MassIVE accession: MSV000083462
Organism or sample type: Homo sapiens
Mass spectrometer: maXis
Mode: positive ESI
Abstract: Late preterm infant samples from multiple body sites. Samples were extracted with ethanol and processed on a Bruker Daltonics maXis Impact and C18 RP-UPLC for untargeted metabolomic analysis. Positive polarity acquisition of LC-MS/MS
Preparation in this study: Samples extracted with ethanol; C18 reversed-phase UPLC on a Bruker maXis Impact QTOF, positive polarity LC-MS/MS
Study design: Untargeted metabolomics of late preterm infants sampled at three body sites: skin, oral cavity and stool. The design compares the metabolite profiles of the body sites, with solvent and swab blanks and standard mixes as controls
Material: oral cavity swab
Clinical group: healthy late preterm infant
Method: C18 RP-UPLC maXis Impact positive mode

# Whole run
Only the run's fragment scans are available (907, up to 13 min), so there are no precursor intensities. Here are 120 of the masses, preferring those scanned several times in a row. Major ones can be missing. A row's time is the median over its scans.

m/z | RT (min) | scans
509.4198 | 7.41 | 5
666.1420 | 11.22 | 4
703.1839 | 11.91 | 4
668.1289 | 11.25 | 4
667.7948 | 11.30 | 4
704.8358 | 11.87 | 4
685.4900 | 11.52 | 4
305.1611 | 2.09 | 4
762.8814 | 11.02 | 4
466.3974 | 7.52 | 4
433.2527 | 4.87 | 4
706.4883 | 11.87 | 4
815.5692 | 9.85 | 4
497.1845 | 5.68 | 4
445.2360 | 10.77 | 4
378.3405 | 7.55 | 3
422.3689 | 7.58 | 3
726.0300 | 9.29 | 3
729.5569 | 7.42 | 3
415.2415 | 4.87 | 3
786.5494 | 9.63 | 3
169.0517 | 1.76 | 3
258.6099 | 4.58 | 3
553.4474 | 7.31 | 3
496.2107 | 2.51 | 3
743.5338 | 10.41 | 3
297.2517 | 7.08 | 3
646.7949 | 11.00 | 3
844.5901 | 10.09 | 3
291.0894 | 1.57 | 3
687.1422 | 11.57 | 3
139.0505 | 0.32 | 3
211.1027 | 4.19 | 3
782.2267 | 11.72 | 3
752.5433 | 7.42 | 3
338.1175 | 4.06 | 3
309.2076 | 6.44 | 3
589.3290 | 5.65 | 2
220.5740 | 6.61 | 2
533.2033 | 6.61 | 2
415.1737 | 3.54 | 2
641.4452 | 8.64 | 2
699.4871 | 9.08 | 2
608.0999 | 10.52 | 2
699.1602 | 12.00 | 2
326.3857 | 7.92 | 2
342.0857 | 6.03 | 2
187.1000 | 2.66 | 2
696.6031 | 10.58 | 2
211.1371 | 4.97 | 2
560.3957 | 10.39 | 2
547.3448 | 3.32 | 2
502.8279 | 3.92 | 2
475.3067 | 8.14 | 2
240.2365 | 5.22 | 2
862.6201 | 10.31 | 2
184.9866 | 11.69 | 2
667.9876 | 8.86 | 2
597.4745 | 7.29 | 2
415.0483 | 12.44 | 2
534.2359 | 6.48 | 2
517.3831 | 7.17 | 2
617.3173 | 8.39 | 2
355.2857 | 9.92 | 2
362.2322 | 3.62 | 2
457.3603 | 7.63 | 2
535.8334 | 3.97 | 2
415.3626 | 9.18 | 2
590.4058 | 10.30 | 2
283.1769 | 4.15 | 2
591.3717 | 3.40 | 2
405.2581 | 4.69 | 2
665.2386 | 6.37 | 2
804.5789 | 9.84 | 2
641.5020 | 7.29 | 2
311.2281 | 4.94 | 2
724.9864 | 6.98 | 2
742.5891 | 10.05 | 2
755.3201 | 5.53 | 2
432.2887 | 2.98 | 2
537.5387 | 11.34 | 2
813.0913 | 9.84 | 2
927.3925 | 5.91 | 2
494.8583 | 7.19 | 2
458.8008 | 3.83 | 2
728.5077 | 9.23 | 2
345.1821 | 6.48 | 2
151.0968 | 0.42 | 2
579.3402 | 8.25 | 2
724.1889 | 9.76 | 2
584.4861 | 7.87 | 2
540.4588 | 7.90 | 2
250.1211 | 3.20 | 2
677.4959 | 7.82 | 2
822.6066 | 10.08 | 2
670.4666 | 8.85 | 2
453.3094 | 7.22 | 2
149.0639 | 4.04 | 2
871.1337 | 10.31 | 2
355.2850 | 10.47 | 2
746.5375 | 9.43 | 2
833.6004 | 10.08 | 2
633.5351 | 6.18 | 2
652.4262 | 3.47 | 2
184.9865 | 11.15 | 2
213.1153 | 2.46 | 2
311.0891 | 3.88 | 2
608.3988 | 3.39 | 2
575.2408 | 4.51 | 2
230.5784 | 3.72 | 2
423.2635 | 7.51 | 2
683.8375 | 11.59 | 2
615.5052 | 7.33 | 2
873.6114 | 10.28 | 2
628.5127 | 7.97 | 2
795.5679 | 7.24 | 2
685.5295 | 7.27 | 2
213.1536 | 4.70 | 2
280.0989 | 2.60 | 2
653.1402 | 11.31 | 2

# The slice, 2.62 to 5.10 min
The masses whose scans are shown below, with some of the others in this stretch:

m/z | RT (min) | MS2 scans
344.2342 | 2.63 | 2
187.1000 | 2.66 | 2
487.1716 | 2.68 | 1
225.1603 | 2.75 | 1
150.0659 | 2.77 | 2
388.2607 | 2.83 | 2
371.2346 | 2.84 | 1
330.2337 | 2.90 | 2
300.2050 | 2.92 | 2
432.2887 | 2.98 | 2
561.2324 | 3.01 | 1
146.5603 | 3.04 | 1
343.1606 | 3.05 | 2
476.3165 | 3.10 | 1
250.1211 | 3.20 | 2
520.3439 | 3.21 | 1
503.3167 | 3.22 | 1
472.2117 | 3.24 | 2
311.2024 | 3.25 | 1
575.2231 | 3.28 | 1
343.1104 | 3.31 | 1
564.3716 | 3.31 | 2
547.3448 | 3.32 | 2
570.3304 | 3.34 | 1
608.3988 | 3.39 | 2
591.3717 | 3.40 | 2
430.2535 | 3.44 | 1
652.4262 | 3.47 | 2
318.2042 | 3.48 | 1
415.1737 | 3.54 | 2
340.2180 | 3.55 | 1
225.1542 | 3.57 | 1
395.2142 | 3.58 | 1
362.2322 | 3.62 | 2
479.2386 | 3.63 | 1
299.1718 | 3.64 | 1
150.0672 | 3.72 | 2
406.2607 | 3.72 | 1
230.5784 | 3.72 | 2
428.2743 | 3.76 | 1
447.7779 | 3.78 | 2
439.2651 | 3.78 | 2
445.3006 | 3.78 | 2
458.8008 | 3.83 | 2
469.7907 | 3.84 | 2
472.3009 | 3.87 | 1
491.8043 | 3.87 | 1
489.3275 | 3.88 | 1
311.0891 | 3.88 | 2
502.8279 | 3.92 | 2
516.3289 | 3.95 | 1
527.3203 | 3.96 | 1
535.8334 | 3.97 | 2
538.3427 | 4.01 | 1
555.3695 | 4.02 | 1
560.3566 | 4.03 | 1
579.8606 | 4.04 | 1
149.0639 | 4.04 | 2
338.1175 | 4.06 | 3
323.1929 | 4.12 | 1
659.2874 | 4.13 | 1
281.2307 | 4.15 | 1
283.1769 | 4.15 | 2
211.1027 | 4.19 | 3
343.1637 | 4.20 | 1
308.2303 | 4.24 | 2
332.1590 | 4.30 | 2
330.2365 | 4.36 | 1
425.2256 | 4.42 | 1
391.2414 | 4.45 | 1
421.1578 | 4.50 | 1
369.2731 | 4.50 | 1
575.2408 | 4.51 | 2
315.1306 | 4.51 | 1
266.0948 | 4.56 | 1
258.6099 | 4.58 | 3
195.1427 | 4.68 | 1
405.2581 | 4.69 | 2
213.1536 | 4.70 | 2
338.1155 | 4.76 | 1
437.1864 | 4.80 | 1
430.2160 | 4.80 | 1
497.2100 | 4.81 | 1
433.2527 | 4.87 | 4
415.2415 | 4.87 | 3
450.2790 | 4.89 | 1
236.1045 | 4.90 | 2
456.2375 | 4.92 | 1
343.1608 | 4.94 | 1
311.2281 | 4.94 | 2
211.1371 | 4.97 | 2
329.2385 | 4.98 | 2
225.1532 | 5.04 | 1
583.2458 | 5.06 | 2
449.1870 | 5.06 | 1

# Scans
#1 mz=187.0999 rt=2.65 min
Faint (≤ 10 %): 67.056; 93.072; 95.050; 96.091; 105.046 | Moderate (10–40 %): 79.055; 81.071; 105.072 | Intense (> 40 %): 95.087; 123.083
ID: Neutral losses: CH2O2 + H2O to 123.083. Low-mass fragments fit 95.087 C7H11+, 81.071 C6H9+, 79.055 C6H7+, 67.056 C5H7+.

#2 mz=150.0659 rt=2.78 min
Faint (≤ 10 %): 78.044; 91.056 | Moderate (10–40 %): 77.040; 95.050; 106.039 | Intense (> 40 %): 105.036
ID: Ion C7H8N3O+, likely [M+H]+ of C7H7N3O; structure open. Much of the strong signal is not assigned to this ion.

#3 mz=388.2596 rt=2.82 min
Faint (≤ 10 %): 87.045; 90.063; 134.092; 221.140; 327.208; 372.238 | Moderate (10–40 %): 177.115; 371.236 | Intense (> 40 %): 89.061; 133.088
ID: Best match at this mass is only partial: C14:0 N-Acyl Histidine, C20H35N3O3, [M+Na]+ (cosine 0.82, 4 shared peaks). Neutral losses: NH3 to 371.236. Low-mass fragments fit 89.061 C4H9O2+.

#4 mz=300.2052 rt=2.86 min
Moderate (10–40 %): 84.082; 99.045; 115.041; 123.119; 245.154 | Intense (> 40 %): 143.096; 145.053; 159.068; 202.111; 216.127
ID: Low-mass fragments fit 123.119 C9H15+, 84.082 C5H10N+.

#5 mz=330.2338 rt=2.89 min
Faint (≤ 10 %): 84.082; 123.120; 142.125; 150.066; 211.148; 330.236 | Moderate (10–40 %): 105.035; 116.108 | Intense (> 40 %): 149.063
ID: Tentative composition C16H30N3O4+. What was isolated is the M+2 isotope of that ion.

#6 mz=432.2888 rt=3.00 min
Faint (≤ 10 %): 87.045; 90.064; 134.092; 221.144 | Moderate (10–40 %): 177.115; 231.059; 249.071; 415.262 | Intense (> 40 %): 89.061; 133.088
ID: Tentative composition C24H38N3O4+. A better scan would help confirm this. Estimated probability 0.73.
Peak formulas, by exact mass: 87.045 = C4H7O2+; 415.262 = C24H35N2O4+ (loss of NH3)

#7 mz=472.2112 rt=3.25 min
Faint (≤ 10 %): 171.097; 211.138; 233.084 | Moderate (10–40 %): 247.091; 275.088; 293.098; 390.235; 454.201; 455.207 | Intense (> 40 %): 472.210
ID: Ranked ion formulas (unconfirmed): C21H34N3O7S+ 0.14. Neutral losses: H2O to 454.201.

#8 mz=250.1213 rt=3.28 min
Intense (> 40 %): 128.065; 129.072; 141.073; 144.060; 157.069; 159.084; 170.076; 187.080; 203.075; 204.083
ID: Ranked ion formulas (unconfirmed): C9H20N3O3S+ 0.16.

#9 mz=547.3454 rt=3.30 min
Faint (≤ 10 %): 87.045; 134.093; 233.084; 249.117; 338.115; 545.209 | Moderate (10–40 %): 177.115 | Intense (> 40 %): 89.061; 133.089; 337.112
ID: Low-mass fragments fit 89.061 C4H9O2+, 87.045 C4H7O2+.

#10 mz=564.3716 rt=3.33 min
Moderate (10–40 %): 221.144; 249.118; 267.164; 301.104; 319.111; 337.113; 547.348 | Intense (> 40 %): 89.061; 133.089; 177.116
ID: Neutral losses: NH3 to 547.348. Low-mass fragments fit 89.061 C4H9O2+.

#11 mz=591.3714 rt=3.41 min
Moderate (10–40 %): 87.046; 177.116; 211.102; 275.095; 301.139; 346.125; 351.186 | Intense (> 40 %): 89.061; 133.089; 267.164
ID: Low-mass fragments fit 89.061 C4H9O2+, 87.046 C4H7O2+.

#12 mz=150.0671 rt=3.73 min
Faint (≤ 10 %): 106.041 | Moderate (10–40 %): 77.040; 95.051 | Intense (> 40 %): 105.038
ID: Ion C7H8N3O+, likely [M+H]+ of C7H7N3O; structure open. Much of the strong signal is not assigned to this ion.

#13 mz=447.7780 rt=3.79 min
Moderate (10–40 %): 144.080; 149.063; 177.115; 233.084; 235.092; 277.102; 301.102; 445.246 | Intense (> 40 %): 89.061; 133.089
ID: Low-mass fragments fit 89.061 C4H9O2+.

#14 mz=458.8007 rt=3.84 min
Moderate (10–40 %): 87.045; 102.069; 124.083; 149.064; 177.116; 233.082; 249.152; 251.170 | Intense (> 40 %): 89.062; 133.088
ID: Low-mass fragments fit 89.062 C4H9O2+, 87.045 C4H7O2+.

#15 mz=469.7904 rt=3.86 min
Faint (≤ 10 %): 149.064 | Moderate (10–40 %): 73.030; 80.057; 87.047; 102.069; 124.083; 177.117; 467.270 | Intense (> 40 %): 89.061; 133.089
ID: Low-mass fragments fit 89.061 C4H9O2+, 73.030 C3H5O2+.

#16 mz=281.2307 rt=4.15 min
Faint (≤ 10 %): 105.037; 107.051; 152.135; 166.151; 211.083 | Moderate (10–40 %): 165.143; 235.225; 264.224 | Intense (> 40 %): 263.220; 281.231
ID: Neutral losses: H2O to 263.220, CH2O2 to 235.225.

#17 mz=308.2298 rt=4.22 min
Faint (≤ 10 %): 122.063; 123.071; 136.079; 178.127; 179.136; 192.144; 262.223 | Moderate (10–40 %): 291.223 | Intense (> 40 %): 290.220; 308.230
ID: Neutral losses: H2O to 290.220, CH2O2 to 262.223.

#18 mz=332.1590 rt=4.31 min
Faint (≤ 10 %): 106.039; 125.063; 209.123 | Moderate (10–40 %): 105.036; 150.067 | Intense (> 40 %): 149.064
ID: Tentative composition C16H27ClNO4+. A better scan would help confirm this. Much of the strong signal is not assigned to this ion.

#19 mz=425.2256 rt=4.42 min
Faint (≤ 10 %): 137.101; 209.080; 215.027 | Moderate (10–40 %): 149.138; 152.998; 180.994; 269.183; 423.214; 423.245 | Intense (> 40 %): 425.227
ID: Low-mass fragments fit 149.138 C5H17N4O+.

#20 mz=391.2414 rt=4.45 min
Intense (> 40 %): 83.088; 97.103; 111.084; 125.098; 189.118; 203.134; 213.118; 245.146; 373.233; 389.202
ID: Tentative composition C21H36NaO5+. This ion alone may not settle the call. Much of the strong signal is not assigned to this ion.

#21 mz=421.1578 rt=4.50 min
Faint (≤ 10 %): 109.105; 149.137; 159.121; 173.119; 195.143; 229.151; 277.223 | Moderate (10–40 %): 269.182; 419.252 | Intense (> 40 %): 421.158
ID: Tentative composition C23H26NaO6+. This ion alone may not settle the call.

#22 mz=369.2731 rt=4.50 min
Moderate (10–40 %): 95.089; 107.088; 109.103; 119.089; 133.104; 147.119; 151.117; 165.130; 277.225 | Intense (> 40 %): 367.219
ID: Low-mass fragments fit 109.103 C8H13+.

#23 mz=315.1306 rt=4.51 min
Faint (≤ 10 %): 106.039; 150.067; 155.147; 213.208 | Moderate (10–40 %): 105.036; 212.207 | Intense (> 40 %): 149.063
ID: Tentative composition C17H19N2O4+. A better scan would help confirm this. Much of the strong signal is not assigned to this ion.

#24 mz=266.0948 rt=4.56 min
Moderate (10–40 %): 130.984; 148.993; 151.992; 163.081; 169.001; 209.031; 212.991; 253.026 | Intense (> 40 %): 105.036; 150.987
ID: No confident match or formula.

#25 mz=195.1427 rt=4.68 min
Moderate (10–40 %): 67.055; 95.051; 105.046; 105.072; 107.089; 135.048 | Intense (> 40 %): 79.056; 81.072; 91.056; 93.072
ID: Unknown.

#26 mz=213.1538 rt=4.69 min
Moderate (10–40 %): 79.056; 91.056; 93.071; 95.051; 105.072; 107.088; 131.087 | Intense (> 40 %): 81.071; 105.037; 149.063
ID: Not annotated.

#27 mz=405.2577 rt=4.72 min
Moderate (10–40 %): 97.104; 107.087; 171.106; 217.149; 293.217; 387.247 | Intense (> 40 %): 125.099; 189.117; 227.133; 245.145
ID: Neutral losses: H2O to 387.247. Low-mass fragments fit 107.087 C8H11+.

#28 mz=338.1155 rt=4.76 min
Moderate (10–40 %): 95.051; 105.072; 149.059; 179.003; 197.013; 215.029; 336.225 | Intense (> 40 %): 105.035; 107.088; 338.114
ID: Low-mass fragments fit 107.088 C8H11+.

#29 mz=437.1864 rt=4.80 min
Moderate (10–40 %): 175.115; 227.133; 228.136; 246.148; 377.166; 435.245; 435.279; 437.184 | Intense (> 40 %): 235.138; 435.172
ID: Neutral losses: C2H4O2 to 377.166.

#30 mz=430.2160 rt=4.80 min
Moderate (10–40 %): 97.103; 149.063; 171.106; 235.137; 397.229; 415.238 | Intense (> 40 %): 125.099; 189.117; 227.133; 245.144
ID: Low-mass fragments fit 97.103 C7H13+.

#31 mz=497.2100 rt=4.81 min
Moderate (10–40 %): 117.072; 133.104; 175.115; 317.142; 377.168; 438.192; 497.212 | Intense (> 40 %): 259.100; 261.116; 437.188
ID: Ranked ion formulas (unconfirmed): C27H33N2O5S+ 0.09. Neutral losses: C2H4O2 to 437.188.

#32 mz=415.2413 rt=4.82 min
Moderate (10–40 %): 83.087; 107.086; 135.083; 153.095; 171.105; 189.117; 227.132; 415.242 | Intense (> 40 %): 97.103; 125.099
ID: Low-mass fragments fit 97.103 C7H13+, 83.087 C6H11+.

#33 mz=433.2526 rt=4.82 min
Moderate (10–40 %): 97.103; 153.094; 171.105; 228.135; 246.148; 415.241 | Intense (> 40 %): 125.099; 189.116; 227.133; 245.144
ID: Neutral losses: H2O to 415.241. Low-mass fragments fit 97.103 C7H13+.

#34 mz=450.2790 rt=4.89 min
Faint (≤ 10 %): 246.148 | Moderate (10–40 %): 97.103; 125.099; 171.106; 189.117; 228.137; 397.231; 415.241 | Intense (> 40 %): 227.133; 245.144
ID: Neutral losses: H2O + NH3 to 415.241. Low-mass fragments fit 97.103 C7H13+.

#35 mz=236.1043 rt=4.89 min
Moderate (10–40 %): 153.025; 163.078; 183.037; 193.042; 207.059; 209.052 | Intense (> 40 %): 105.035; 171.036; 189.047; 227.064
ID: Not annotated.

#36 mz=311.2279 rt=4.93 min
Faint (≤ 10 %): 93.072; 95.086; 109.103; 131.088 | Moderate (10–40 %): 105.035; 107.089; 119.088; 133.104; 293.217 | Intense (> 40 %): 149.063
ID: Neutral losses: H2O to 293.217. Low-mass fragments fit 109.103 C8H13+, 95.086 C7H11+, 93.072 C7H9+.

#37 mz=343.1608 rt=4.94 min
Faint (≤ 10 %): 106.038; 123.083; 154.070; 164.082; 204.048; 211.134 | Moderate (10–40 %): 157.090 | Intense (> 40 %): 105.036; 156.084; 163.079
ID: Tentative composition C20H24ClN2O+. A better scan would help confirm this. Much of the strong signal is not assigned to this ion.

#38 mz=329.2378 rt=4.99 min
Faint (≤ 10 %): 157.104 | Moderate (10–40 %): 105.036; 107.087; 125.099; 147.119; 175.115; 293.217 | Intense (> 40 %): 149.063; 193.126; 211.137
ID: Neutral losses: 2 H2O to 293.217. Low-mass fragments fit 107.087 C8H11+.

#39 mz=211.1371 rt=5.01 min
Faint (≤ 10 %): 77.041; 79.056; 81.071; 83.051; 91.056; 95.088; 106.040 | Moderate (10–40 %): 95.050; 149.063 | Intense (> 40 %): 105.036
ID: No confident match or formula.

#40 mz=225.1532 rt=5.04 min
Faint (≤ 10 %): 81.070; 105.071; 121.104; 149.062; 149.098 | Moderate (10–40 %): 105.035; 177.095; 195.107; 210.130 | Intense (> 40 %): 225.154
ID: Unassigned.

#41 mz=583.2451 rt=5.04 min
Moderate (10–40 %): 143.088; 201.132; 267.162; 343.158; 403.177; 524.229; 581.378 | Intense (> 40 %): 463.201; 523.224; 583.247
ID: Tentative composition C28H39O13+. A better scan would help confirm this. Estimated probability 0.65.
Peak formulas, by exact mass: 267.162 = C15H23O4+; 403.177 = C22H27O7+; 463.201 = C24H31O9+; 523.224 = C26H35O11+ (loss of C2H4O2)

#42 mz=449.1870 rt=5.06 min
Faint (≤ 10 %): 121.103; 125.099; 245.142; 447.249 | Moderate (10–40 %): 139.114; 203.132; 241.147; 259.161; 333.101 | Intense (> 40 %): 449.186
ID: Low-mass fragments fit 121.103 C9H13+.

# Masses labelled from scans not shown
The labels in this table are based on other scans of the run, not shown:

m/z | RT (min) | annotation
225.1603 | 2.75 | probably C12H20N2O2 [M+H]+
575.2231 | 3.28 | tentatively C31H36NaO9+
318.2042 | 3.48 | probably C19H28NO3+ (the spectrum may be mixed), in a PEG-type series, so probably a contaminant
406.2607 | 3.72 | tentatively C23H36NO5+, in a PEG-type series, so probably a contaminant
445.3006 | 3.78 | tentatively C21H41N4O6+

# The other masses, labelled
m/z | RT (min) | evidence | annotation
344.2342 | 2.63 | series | likely a PEG-type polymer or detergent, in a series with steps of C2H4O
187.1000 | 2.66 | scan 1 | unlabelled
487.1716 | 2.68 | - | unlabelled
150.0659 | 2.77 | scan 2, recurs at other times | probably C7H7N3O [M+H]+ (the spectrum may be mixed) (perhaps background, or a peak's tail)
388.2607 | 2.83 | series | likely a PEG-type polymer or detergent, in a series with steps of C2H4O
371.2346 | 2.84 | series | likely a PEG-type polymer or detergent, in a series with steps of C2H4O
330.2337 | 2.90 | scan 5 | perhaps an isotope peak of C16H30N3O4+
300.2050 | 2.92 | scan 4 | unlabelled
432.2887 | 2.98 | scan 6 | tentatively C24H38N3O4+
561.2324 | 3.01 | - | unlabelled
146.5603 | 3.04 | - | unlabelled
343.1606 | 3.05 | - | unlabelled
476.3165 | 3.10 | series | likely a PEG-type polymer or detergent, in a series with steps of C2H4O
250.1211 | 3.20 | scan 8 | unlabelled
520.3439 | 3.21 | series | likely a PEG-type polymer or detergent, in a series with steps of C2H4O
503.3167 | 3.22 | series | likely a PEG-type polymer or detergent, in a series with steps of C2H4O
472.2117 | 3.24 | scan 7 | unlabelled
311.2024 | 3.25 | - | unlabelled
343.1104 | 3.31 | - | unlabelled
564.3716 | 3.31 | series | likely a PEG-type polymer or detergent, in a series with steps of C2H4O
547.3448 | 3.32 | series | likely a PEG-type polymer or detergent, in a series with steps of C2H4O
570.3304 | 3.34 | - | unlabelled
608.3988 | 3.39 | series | likely a PEG-type polymer or detergent, in a series with steps of C2H4O
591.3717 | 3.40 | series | likely a PEG-type polymer or detergent, in a series with steps of C2H4O
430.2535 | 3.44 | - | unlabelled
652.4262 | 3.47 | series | likely a PEG-type polymer or detergent, in a series with steps of C2H4O
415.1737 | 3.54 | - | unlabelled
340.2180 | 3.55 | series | likely a PEG-type polymer or detergent, in a series with steps of C2H4O
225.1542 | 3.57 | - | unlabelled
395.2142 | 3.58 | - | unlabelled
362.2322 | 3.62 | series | likely a PEG-type polymer or detergent, in a series with steps of C2H4O
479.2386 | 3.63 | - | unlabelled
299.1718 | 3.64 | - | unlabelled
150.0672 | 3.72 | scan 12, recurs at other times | probably C7H7N3O [M+H]+ (the spectrum may be mixed) (perhaps background, or a peak's tail)
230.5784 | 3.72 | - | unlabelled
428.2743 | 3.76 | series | likely a PEG-type polymer or detergent, in a series with steps of C2H4O
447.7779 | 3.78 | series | likely a PEG-type polymer or detergent, in a series with steps of C2H4O
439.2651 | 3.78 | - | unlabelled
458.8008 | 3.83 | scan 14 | unlabelled
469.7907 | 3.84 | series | likely a PEG-type polymer or detergent, in a series with steps of C2H4O
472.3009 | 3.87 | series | likely a PEG-type polymer or detergent, in a series with steps of C2H4O
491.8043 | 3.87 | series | likely a PEG-type polymer or detergent, in a series with steps of C2H4O
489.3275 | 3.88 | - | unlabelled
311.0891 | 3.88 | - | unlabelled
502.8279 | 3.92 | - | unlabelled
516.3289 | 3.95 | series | likely a PEG-type polymer or detergent, in a series with steps of C2H4O
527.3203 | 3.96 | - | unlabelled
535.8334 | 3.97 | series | likely a PEG-type polymer or detergent, in a series with steps of C2H4O
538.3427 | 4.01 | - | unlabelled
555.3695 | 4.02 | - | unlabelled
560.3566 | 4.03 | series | likely a PEG-type polymer or detergent, in a series with steps of C2H4O
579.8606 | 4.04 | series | likely a PEG-type polymer or detergent, in a series with steps of C2H4O
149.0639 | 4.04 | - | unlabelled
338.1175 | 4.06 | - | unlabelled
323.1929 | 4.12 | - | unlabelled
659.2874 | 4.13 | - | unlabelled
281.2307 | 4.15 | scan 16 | unlabelled
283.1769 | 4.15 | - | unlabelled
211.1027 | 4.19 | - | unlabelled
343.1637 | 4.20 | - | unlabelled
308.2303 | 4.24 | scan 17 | unlabelled
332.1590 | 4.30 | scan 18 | tentatively C16H27ClNO4+ (the spectrum may be mixed)
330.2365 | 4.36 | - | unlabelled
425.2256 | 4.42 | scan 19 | unlabelled
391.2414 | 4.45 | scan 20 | tentatively C21H36NaO5+ (the spectrum may be mixed)
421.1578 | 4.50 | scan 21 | tentatively C23H26NaO6+
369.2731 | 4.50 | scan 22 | unlabelled
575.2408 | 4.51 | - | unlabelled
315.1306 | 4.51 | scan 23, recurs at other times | tentatively C17H19N2O4+ (the spectrum may be mixed) (perhaps background, or a peak's tail)
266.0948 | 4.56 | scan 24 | unlabelled
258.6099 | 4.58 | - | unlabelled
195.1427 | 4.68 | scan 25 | unlabelled
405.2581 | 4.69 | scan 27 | unlabelled
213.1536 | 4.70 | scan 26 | unlabelled
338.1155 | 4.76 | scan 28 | unlabelled
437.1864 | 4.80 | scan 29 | unlabelled
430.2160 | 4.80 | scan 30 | unlabelled
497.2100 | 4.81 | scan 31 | unlabelled
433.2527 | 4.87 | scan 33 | unlabelled
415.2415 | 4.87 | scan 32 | unlabelled
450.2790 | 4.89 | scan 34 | unlabelled
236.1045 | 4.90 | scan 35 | unlabelled
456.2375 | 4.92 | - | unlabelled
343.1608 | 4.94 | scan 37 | tentatively C20H24ClN2O+ (the spectrum may be mixed)
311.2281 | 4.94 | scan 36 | unlabelled
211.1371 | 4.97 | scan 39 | unlabelled
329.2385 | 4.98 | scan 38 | unlabelled
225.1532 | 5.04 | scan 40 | unlabelled
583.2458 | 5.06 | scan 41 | tentatively C28H39O13+
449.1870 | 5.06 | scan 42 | unlabelled